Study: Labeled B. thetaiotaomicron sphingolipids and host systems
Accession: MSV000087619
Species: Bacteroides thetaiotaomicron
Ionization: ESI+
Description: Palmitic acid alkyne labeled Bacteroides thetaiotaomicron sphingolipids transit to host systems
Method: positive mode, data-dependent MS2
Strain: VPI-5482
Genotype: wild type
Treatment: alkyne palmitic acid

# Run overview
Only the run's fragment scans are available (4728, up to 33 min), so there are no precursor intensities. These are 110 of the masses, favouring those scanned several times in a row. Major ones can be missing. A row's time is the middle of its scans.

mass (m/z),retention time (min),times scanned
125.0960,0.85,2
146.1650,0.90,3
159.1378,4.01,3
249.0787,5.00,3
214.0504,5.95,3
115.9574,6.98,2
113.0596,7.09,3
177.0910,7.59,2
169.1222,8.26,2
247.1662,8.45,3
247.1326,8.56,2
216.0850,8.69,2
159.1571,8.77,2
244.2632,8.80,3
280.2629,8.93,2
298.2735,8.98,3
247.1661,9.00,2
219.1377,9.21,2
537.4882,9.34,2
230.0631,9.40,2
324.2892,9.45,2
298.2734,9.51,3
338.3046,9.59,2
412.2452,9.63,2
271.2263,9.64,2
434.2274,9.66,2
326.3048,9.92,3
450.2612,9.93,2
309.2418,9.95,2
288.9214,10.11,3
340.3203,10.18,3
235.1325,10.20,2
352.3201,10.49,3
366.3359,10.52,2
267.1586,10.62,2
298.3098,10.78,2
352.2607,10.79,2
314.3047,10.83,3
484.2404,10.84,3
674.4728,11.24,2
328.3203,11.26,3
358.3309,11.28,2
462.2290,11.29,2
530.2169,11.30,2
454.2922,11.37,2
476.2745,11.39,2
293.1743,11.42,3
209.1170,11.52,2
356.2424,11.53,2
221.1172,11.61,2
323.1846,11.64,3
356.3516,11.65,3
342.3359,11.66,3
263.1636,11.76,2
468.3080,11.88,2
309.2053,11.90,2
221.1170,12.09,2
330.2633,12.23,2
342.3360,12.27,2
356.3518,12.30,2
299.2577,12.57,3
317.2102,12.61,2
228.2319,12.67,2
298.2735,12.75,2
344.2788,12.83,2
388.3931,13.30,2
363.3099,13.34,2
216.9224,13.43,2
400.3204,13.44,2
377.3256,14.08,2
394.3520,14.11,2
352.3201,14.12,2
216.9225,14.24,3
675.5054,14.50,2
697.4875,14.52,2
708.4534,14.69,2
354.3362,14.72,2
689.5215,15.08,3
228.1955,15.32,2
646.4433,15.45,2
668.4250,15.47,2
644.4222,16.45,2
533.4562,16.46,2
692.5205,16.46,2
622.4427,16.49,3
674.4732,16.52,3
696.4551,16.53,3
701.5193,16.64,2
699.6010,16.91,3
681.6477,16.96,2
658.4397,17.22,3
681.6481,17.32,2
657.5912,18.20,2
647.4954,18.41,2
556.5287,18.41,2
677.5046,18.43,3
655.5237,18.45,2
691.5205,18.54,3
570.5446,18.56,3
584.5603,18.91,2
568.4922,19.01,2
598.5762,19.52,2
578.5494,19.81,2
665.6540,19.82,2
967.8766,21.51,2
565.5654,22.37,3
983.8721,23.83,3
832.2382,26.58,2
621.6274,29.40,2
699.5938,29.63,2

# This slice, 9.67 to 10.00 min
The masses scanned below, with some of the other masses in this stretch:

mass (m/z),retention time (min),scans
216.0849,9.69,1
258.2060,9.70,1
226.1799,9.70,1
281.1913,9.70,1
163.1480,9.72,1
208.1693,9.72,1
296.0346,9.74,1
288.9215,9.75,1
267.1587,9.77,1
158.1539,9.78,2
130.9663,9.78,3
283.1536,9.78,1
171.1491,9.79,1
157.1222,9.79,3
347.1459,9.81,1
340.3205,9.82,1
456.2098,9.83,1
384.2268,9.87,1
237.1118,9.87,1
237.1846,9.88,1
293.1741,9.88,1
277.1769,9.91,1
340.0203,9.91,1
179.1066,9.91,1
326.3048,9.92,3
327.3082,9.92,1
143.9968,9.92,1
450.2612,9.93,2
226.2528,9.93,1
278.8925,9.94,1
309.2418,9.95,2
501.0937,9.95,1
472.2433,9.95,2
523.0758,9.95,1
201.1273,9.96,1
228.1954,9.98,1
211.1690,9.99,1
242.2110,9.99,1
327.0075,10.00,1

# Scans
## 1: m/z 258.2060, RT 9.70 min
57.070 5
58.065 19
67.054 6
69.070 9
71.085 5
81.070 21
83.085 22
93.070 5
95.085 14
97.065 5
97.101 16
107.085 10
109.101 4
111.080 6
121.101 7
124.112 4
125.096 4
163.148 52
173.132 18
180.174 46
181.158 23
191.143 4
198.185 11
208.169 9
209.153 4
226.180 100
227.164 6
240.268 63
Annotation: Ion C14H28NO3+, likely [M+H]+ of C14H27NO3; structure open. Likely class: Fatty Acyls.
Candidates for C14H27NO3 [M+H]+, with the chance of each: COC(=O)CCCCCCCCCCCC(N)=O (in silico), p=0.09 | 14-amino-14-oxotetradecanoic acid, NC(=O)CCCCCCCCCCCCC(=O)O (in silico), p=0.03 | none of these, p=0.88
Annotated peaks: 227.164 = C13H23O3+ loss of CH5N | 226.180 = C13H24NO2+ loss of CH4O | 209.153 = C13H21O2+ | 208.169 = C13H22NO+ | 198.185 = C12H24NO+ loss of C2H4O2 | 191.143 = C13H19O+ | 181.158 = C12H21O+ loss of C2H7NO2 | 180.174 = C12H22N+ loss of C2H6O3 | 173.132 = C13H17+ | 163.148 = C12H19+ | 121.101 = C9H13+ | 111.080 = C7H11O+ loss of C7H17NO2 | 109.101 = C8H13+ loss of C6H15NO3 | 107.085 = C8H11+ | 97.101 = C7H13+ loss of C7H15NO3 | 97.065 = C6H9O+ loss of C8H19NO2 | 95.085 = C7H11+ loss of C7H17NO3 | 93.070 = C7H9+ | 83.085 = C6H11+ loss of C8H17NO3 | 81.070 = C6H9+ loss of C8H19NO3 | 71.085 = C5H11+ loss of C9H17NO3 | 69.070 = C5H9+ loss of C9H19NO3 | 67.054 = C5H7+ loss of C9H21NO3 | 58.065 = C3H8N+ | 57.070 = C4H9+

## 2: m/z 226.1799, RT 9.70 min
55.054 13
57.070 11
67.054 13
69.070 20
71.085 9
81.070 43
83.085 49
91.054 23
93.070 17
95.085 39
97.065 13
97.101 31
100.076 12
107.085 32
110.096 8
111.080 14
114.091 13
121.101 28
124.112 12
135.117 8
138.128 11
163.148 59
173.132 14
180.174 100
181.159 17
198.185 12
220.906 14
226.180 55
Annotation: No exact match. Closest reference: FA 13:1;O2 ([M+H-H2O]+ 227.1642), shifted by -0.9840 (+HN -O). Ion formula C13H24NO2+. Reads as O replaced by NH (such as acid to amide). The link is tentative.
Annotated peaks: 226.180 = precursor | 181.159 = C12H21O+ loss of CH3NO | 180.174 = C12H22N+ loss of CH2O2 | 163.148 = C12H19+ loss of CH5NO2 | 138.128 = C9H16N+ loss of C4H8O2 | 135.117 = C10H15+ loss of C3H9NO2 | 124.112 = C8H14N+ loss of C5H10O2 | 121.101 = C9H13+ loss of C4H11NO2 | 114.091 = C6H12NO+ loss of C7H12O | 111.080 = C7H11O+ loss of C6H13NO | 110.096 = C7H12N+ loss of C6H12O2 | 107.085 = C8H11+ loss of C5H13NO2 | 100.076 = C5H10NO+ loss of C8H14O | 97.101 = C7H13+ loss of C6H11NO2 | 97.065 = C6H9O+ loss of C7H15NO | 95.085 = C7H11+ loss of C6H13NO2 | 93.070 = C7H9+ loss of C6H15NO2 | 83.085 = C6H11+ loss of C7H13NO2 | 81.070 = C6H9+ loss of C7H15NO2 | 71.085 = C5H11+ loss of C8H13NO2 | 69.070 = C5H9+ loss of C8H15NO2 | 67.054 = C5H7+ loss of C8H17NO2 | 57.070 = C4H9+ loss of C9H15NO2 | 55.054 = C4H7+ loss of C9H17NO2

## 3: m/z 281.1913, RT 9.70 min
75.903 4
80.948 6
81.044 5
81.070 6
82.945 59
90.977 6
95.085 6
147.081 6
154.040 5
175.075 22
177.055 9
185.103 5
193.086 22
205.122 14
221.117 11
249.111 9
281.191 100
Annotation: Small ions: 95.085 C7H11+, 81.070 C6H9+.

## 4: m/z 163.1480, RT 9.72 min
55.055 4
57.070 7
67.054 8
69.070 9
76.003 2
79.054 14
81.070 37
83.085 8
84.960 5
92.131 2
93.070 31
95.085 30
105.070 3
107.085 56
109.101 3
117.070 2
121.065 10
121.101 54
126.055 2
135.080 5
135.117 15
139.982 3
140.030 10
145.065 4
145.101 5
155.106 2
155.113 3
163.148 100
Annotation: Composition C12H19+; not identified further. Possibly formed in the source.
Annotated peaks: 163.148 = precursor | 135.117 = C10H15+ loss of C2H4 | 121.101 = C9H13+ loss of C3H6 | 109.101 = C8H13+ loss of C4H6 | 107.085 = C8H11+ loss of C4H8 | 105.070 = C8H9+ loss of C4H10 | 95.085 = C7H11+ loss of C5H8 | 93.070 = C7H9+ loss of C5H10 | 83.085 = C6H11+ loss of C6H8 | 81.070 = C6H9+ loss of C6H10 | 79.054 = C6H7+ loss of C6H12 | 69.070 = C5H9+ loss of C7H10 | 67.054 = C5H7+ loss of C7H12 | 57.070 = C4H9+ loss of C8H10 | 55.055 = C4H7+ loss of C8H12

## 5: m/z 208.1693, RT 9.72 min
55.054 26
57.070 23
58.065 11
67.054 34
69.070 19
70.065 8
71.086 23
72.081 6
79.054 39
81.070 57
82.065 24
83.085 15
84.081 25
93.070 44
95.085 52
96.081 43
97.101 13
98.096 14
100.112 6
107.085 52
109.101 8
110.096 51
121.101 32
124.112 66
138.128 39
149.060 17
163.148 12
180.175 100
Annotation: Composition C13H22NO+; not identified further.
Annotated peaks: 180.175 = C12H22N+ loss of CO | 163.148 = C12H19+ loss of CH3NO | 138.128 = C9H16N+ loss of C4H6O | 124.112 = C8H14N+ loss of C5H8O | 121.101 = C9H13+ loss of C4H9NO | 110.096 = C7H12N+ loss of C6H10O | 109.101 = C8H13+ loss of C5H9NO | 107.085 = C8H11+ loss of C5H11NO | 100.112 = C6H14N+ loss of C7H8O | 98.096 = C6H12N+ loss of C7H10O | 97.101 = C7H13+ loss of C6H9NO | 96.081 = C6H10N+ loss of C7H12O | 95.085 = C7H11+ loss of C6H11NO | 93.070 = C7H9+ loss of C6H13NO | 84.081 = C5H10N+ loss of C8H12O | 83.085 = C6H11+ loss of C7H11NO | 82.065 = C5H8N+ loss of C8H14O | 81.070 = C6H9+ loss of C7H13NO | 79.054 = C6H7+ loss of C7H15NO | 72.081 = C4H10N+ loss of C9H12O | 71.086 = C5H11+ loss of C8H11NO | 70.065 = C4H8N+ loss of C9H14O | 69.070 = C5H9+ loss of C8H13NO | 67.054 = C5H7+ loss of C8H15NO | 58.065 = C3H8N+ loss of C10H14O | 57.070 = C4H9+ loss of C9H13NO | 55.054 = C4H7+ loss of C9H15NO

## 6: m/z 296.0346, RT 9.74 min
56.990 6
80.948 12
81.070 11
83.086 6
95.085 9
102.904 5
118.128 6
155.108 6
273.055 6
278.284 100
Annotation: Small ions: 95.085 C7H11+, 83.086 C6H11+, 81.070 C6H9+.

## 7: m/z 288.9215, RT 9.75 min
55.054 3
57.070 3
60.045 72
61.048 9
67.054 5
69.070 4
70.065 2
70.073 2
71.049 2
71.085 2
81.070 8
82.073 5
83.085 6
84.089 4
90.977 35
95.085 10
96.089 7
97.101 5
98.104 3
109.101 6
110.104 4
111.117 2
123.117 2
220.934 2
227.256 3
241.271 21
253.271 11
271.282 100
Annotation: Small ions: 83.085 C6H11+, 81.070 C6H9+, 67.054 C5H7+, 60.045 C2H6NO+.

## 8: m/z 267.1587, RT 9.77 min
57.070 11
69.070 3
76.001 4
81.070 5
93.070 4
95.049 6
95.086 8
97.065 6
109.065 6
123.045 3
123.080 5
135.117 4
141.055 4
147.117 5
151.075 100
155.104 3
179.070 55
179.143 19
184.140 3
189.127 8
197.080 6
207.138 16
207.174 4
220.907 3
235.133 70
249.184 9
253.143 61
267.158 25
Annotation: Ion C15H23O4+, likely [M+H]+ of C15H22O4; structure open.
Annotated peaks: 267.158 = precursor | 253.143 = C14H21O4+ loss of CH2 | 235.133 = C14H19O3+ loss of CH4O | 207.138 = C13H19O2+ loss of C2H4O2 | 197.080 = C10H13O4+ loss of C5H10 | 189.127 = C13H17O+ loss of C2H6O3 | 179.143 = C12H19O+ loss of C3H4O3 | 179.070 = C10H11O3+ loss of C5H12O | 151.075 = C9H11O2+ loss of C6H12O2 | 147.117 = C11H15+ loss of C4H8O4 | 141.055 = C7H9O3+ loss of C8H14O | 135.117 = C10H15+ loss of C5H8O4 | 123.080 = C8H11O+ loss of C7H12O3 | 109.065 = C7H9O+ loss of C8H14O3 | 97.065 = C6H9O+ loss of C9H14O3 | 95.086 = C7H11+ loss of C8H12O4 | 95.049 = C6H7O+ loss of C9H16O3 | 81.070 = C6H9+ loss of C9H14O4 | 57.070 = C4H9+

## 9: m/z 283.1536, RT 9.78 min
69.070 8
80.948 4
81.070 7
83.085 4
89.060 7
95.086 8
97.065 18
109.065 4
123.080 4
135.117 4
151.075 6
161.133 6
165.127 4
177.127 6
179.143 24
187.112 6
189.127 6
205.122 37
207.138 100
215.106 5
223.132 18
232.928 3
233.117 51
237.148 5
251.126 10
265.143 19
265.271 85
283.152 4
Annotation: Ion C15H23O5+, likely [M+H]+ of C15H22O5; structure open.
Annotated peaks: 283.152 = precursor | 265.143 = C15H21O4+ loss of H2O | 237.148 = C14H21O3+ loss of CH2O2 | 233.117 = C14H17O3+ | 223.132 = C13H19O3+ loss of C2H4O2 | 215.106 = C14H15O2+ | 207.138 = C13H19O2+ loss of C2H4O3 | 205.122 = C13H17O2+ loss of C2H6O3 | 189.127 = C13H17O+ loss of C2H6O4 | 187.112 = C13H15O+ | 179.143 = C12H19O+ loss of C3H4O4 | 177.127 = C12H17O+ loss of C3H6O4 | 161.133 = C12H17+ loss of C3H6O5 | 151.075 = C9H11O2+ loss of C6H12O3 | 97.065 = C6H9O+ loss of C9H14O4 | 95.086 = C7H11+ loss of C8H12O5 | 89.060 = C4H9O2+ loss of C11H14O3 | 83.085 = C6H11+ | 81.070 = C6H9+ | 69.070 = C5H9+

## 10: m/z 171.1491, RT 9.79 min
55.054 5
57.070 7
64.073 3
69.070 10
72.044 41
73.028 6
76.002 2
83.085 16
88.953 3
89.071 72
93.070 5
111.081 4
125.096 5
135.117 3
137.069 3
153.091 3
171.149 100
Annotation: Ion C9H19N2O+, likely [M+H]+ of C9H18N2O; structure open.
Candidates for C9H18N2O [M+H]+, with the chance of each: 3-Cyclohexyl-1,1-dimethylurea, CN(C)C(=O)NC1CCCCC1, p=0.24 | none of these, p=0.76
Annotated peaks: 171.149 = precursor | 125.096 = C8H13O+ loss of CH6N2 | 111.081 = C7H11O+ loss of C2H8N2 | 93.070 = C7H9+ | 89.071 = C3H9N2O+ loss of C6H10 | 83.085 = C6H11+ loss of C3H8N2O | 72.044 = C3H6NO+ loss of C6H13N | 69.070 = C5H9+ loss of C4H10N2O | 57.070 = C4H9+ loss of C5H10N2O | 55.054 = C4H7+ loss of C5H12N2O

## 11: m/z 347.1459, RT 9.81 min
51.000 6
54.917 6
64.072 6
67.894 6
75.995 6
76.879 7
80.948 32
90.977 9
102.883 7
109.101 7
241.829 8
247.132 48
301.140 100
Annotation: Losses from the precursor: CH2O2 to 301.140. Small ions: 109.101 C8H13+.

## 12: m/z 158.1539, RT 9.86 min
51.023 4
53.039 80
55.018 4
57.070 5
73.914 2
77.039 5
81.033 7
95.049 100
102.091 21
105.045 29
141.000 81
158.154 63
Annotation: Ion C9H20NO+, likely [M+H]+ of C9H19NO; structure open. Some main peaks are unassigned, so the spectrum may be mixed.

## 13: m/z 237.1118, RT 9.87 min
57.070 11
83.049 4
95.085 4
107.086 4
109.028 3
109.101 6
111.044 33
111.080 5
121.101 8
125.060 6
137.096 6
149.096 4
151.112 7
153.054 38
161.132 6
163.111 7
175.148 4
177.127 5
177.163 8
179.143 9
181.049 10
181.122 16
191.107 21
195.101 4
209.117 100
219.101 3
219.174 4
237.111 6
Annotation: Composition C13H17O4+; not identified further.
Annotated peaks: 237.111 = precursor | 209.117 = C12H17O3+ loss of CO | 191.107 = C12H15O2+ loss of CH2O2 | 181.122 = C11H17O2+ loss of C2O2 | 181.049 = C9H9O4+ loss of C4H8 | 163.111 = C11H15O+ loss of C2H2O3 | 153.054 = C8H9O3+ loss of C5H8O | 151.112 = C10H15O+ loss of C3H2O3 | 149.096 = C10H13O+ loss of C3H4O3 | 137.096 = C9H13O+ loss of C4H4O3 | 125.060 = C7H9O2+ loss of C6H8O2 | 121.101 = C9H13+ loss of C4H4O4 | 111.080 = C7H11O+ loss of C6H6O3 | 111.044 = C6H7O2+ loss of C7H10O2 | 109.101 = C8H13+ loss of C5H4O4 | 95.085 = C7H11+ loss of C6H6O4 | 83.049 = C5H7O+ loss of C8H10O3 | 57.070 = C4H9+ loss of C9H8O4

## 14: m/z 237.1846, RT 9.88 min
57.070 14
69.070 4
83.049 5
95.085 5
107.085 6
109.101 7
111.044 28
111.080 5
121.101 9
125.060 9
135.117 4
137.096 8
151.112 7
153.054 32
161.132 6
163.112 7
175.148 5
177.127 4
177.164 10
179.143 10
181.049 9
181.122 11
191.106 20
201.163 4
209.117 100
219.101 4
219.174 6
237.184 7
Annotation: Ion C15H25O2+, likely [M+H]+ of C15H24O2; structure open. Some main peaks are unassigned, so the spectrum may be mixed.

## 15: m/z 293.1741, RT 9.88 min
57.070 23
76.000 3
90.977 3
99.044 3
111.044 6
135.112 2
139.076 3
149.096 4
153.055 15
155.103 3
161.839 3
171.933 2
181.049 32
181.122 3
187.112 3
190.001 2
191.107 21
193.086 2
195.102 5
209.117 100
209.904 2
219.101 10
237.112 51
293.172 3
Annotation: Ion C17H25O4+, likely [M+H]+ of C17H24O4; structure open.
Annotated peaks: 293.172 = precursor | 237.112 = C13H17O4+ loss of C4H8 | 219.101 = C13H15O3+ loss of C4H10O | 209.117 = C12H17O3+ loss of C5H8O | 195.102 = C11H15O3+ loss of C6H10O | 191.107 = C12H15O2+ loss of C5H10O2 | 181.049 = C9H9O4+ loss of C8H16 | 153.055 = C8H9O3+ loss of C9H16O | 149.096 = C10H13O+ loss of C7H12O3 | 111.044 = C6H7O2+ loss of C11H18O2 | 57.070 = C4H9+

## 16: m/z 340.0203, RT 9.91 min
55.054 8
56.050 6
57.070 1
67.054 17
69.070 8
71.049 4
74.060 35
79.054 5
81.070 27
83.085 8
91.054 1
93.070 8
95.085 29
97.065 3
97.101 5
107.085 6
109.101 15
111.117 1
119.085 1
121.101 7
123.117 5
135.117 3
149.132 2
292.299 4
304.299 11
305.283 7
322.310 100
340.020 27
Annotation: Small ions: 121.101 C9H13+, 109.101 C8H13+, 107.085 C8H11+, 95.085 C7H11+, 93.070 C7H9+, 83.085 C6H11+, 81.070 C6H9+, 74.060 C3H8NO+, 69.070 C5H9+, 67.054 C5H7+, 56.050 C3H6N+, 55.054 C4H7+.

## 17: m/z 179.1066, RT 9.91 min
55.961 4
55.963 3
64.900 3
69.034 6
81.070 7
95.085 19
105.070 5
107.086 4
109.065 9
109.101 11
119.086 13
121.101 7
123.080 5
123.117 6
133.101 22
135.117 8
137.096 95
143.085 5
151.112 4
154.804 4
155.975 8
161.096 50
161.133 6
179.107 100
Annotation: Composition C11H15O2+; not identified further.
Annotated peaks: 179.107 = precursor | 161.096 = C11H13O+ loss of H2O | 151.112 = C10H15O+ loss of CO | 143.085 = C11H11+ loss of 2 H2O | 137.096 = C9H13O+ loss of C2H2O | 135.117 = C10H15+ loss of CO2 | 133.101 = C10H13+ loss of CH2O2 | 123.117 = C9H15+ loss of C2O2 | 123.080 = C8H11O+ loss of C3H4O | 121.101 = C9H13+ loss of C2H2O2 | 119.086 = C9H11+ loss of C2H4O2 | 109.101 = C8H13+ loss of C3H2O2 | 109.065 = C7H9O+ loss of C4H6O | 107.086 = C8H11+ loss of C3H4O2 | 105.070 = C8H9+ loss of C3H6O2 | 95.085 = C7H11+ loss of C4H4O2 | 81.070 = C6H9+ loss of C5H6O2 | 69.034 = C4H5O+ loss of C7H10O

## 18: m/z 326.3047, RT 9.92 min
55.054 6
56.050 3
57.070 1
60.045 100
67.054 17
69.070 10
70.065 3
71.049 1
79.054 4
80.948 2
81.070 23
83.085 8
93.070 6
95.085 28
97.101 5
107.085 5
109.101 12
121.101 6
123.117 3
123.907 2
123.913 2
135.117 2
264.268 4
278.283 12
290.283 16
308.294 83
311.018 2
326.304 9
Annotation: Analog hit: Cer 20:0;O3 | [M+H]+ | delta -34.0055 | -H2O2. Likely C20H39NO2, observed as [M+H]+. The scaffold is a hypothesis.
Annotated peaks: 326.304 = precursor | 308.294 = C20H38NO+ loss of H2O | 290.283 = C20H36N+ loss of 2 H2O | 264.268 = C18H34N+ loss of C2H6O2 | 135.117 = C10H15+ | 121.101 = C9H13+ | 109.101 = C8H13+ | 107.085 = C8H11+ | 97.101 = C7H13+ | 95.085 = C7H11+ | 93.070 = C7H9+ | 83.085 = C6H11+ | 81.070 = C6H9+ | 79.054 = C6H7+ | 70.065 = C4H8N+ | 69.070 = C5H9+ | 67.054 = C5H7+ | 60.045 = C2H6NO+ | 57.070 = C4H9+ | 56.050 = C3H6N+ | 55.054 = C4H7+

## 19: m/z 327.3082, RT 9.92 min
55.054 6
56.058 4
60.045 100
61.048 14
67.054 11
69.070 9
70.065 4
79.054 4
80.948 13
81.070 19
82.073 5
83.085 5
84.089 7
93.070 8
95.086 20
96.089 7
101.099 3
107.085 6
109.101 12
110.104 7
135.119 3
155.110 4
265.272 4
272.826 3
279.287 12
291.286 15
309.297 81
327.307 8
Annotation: Ion C20H40NO2+, likely [M+H]+ of C20H39NO2; structure open. What was isolated is the M+1 isotope of that ion.

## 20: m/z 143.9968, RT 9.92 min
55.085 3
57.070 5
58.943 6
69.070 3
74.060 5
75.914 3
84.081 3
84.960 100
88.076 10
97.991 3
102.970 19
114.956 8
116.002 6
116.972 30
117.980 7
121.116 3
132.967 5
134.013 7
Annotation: Likely inorganic or metal-containing ion.

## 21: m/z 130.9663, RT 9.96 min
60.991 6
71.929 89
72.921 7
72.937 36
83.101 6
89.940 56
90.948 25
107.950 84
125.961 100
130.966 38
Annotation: Likely inorganic or metal-containing ion.

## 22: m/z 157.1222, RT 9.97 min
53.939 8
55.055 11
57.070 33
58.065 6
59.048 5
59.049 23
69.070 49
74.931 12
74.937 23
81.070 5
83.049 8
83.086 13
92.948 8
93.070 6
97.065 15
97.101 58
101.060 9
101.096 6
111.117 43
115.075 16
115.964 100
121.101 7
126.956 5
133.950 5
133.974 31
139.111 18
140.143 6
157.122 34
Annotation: Ion C9H17O2+, likely [M+H]+ of C9H16O2; structure open.
Annotated peaks: 157.122 = precursor | 139.111 = C9H15O+ loss of H2O | 121.101 = C9H13+ loss of 2 H2O | 115.075 = C6H11O2+ loss of C3H6 | 111.117 = C8H15+ loss of CH2O2 | 101.096 = C6H13O+ loss of C3H4O | 101.060 = C5H9O2+ loss of C4H8 | 97.101 = C7H13+ loss of C2H4O2 | 97.065 = C6H9O+ loss of C3H8O | 93.070 = C7H9+ | 83.086 = C6H11+ loss of C3H6O2 | 83.049 = C5H7O+ loss of C4H10O | 81.070 = C6H9+ loss of C3H8O2 | 69.070 = C5H9+ loss of C4H8O2 | 59.049 = C3H7O+ loss of C6H10O | 57.070 = C4H9+ loss of C5H8O2 | 55.055 = C4H7+ loss of C5H10O2

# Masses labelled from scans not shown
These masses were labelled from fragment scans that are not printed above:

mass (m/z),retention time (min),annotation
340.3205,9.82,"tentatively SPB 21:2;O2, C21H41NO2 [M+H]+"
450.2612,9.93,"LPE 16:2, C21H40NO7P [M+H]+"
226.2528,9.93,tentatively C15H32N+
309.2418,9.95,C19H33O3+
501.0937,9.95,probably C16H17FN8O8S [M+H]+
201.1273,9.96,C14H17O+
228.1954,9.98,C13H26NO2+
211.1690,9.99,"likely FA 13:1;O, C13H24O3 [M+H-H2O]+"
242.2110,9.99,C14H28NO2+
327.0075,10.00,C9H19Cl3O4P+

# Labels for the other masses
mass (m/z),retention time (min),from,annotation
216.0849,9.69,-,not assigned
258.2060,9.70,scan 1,probably C14H27NO3 [M+H]+
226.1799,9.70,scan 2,C13H24NO2+
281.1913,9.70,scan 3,not assigned
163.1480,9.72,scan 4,C12H19+
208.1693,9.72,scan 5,C13H22NO+
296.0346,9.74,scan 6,not assigned
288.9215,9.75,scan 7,not assigned
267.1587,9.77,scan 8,probably C15H22O4 [M+H]+
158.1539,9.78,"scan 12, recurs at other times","probably C9H19NO [M+H]+ (the spectrum may be mixed) (perhaps background, or a peak's tail)"
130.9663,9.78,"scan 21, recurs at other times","probably an inorganic or metal-containing ion (perhaps background, or a peak's tail)"
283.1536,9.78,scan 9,probably C15H22O5 [M+H]+
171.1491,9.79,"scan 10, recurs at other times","probably C9H18N2O [M+H]+ (perhaps background, or a peak's tail)"
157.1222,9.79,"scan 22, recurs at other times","probably C9H16O2 [M+H]+ (perhaps background, or a peak's tail)"
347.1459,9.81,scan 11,not assigned
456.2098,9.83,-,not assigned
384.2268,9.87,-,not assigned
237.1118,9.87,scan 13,C13H17O4+
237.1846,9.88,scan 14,probably C15H24O2 [M+H]+ (the spectrum may be mixed)
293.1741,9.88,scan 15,probably C17H24O4 [M+H]+
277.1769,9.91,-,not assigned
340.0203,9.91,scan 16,not assigned
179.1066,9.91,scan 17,C11H15O2+
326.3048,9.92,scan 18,probably C20H39NO2 [M+H]+
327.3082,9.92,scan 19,perhaps an isotope peak of C20H40NO2+
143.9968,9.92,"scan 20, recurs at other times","probably an inorganic or metal-containing ion (perhaps background, or a peak's tail)"
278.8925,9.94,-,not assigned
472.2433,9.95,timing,probably [M+Na]+ of the molecule that gives 450.2612 (LPE 16:2)
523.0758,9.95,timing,probably [M+Na]+ of the molecule that gives 501.0937 (C16H17FN8O8S)

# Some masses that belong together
- At 9.93 min, 2 masses probably come from one molecule, LPE 16:2 (C21H40NO7P): 450.2612 [M+H]+ and 472.2433 [M+Na]+.
- At 9.95 min, 2 masses probably come from one molecule, C16H17FN8O8S: 501.0937 [M+H]+ and 523.0758 [M+Na]+.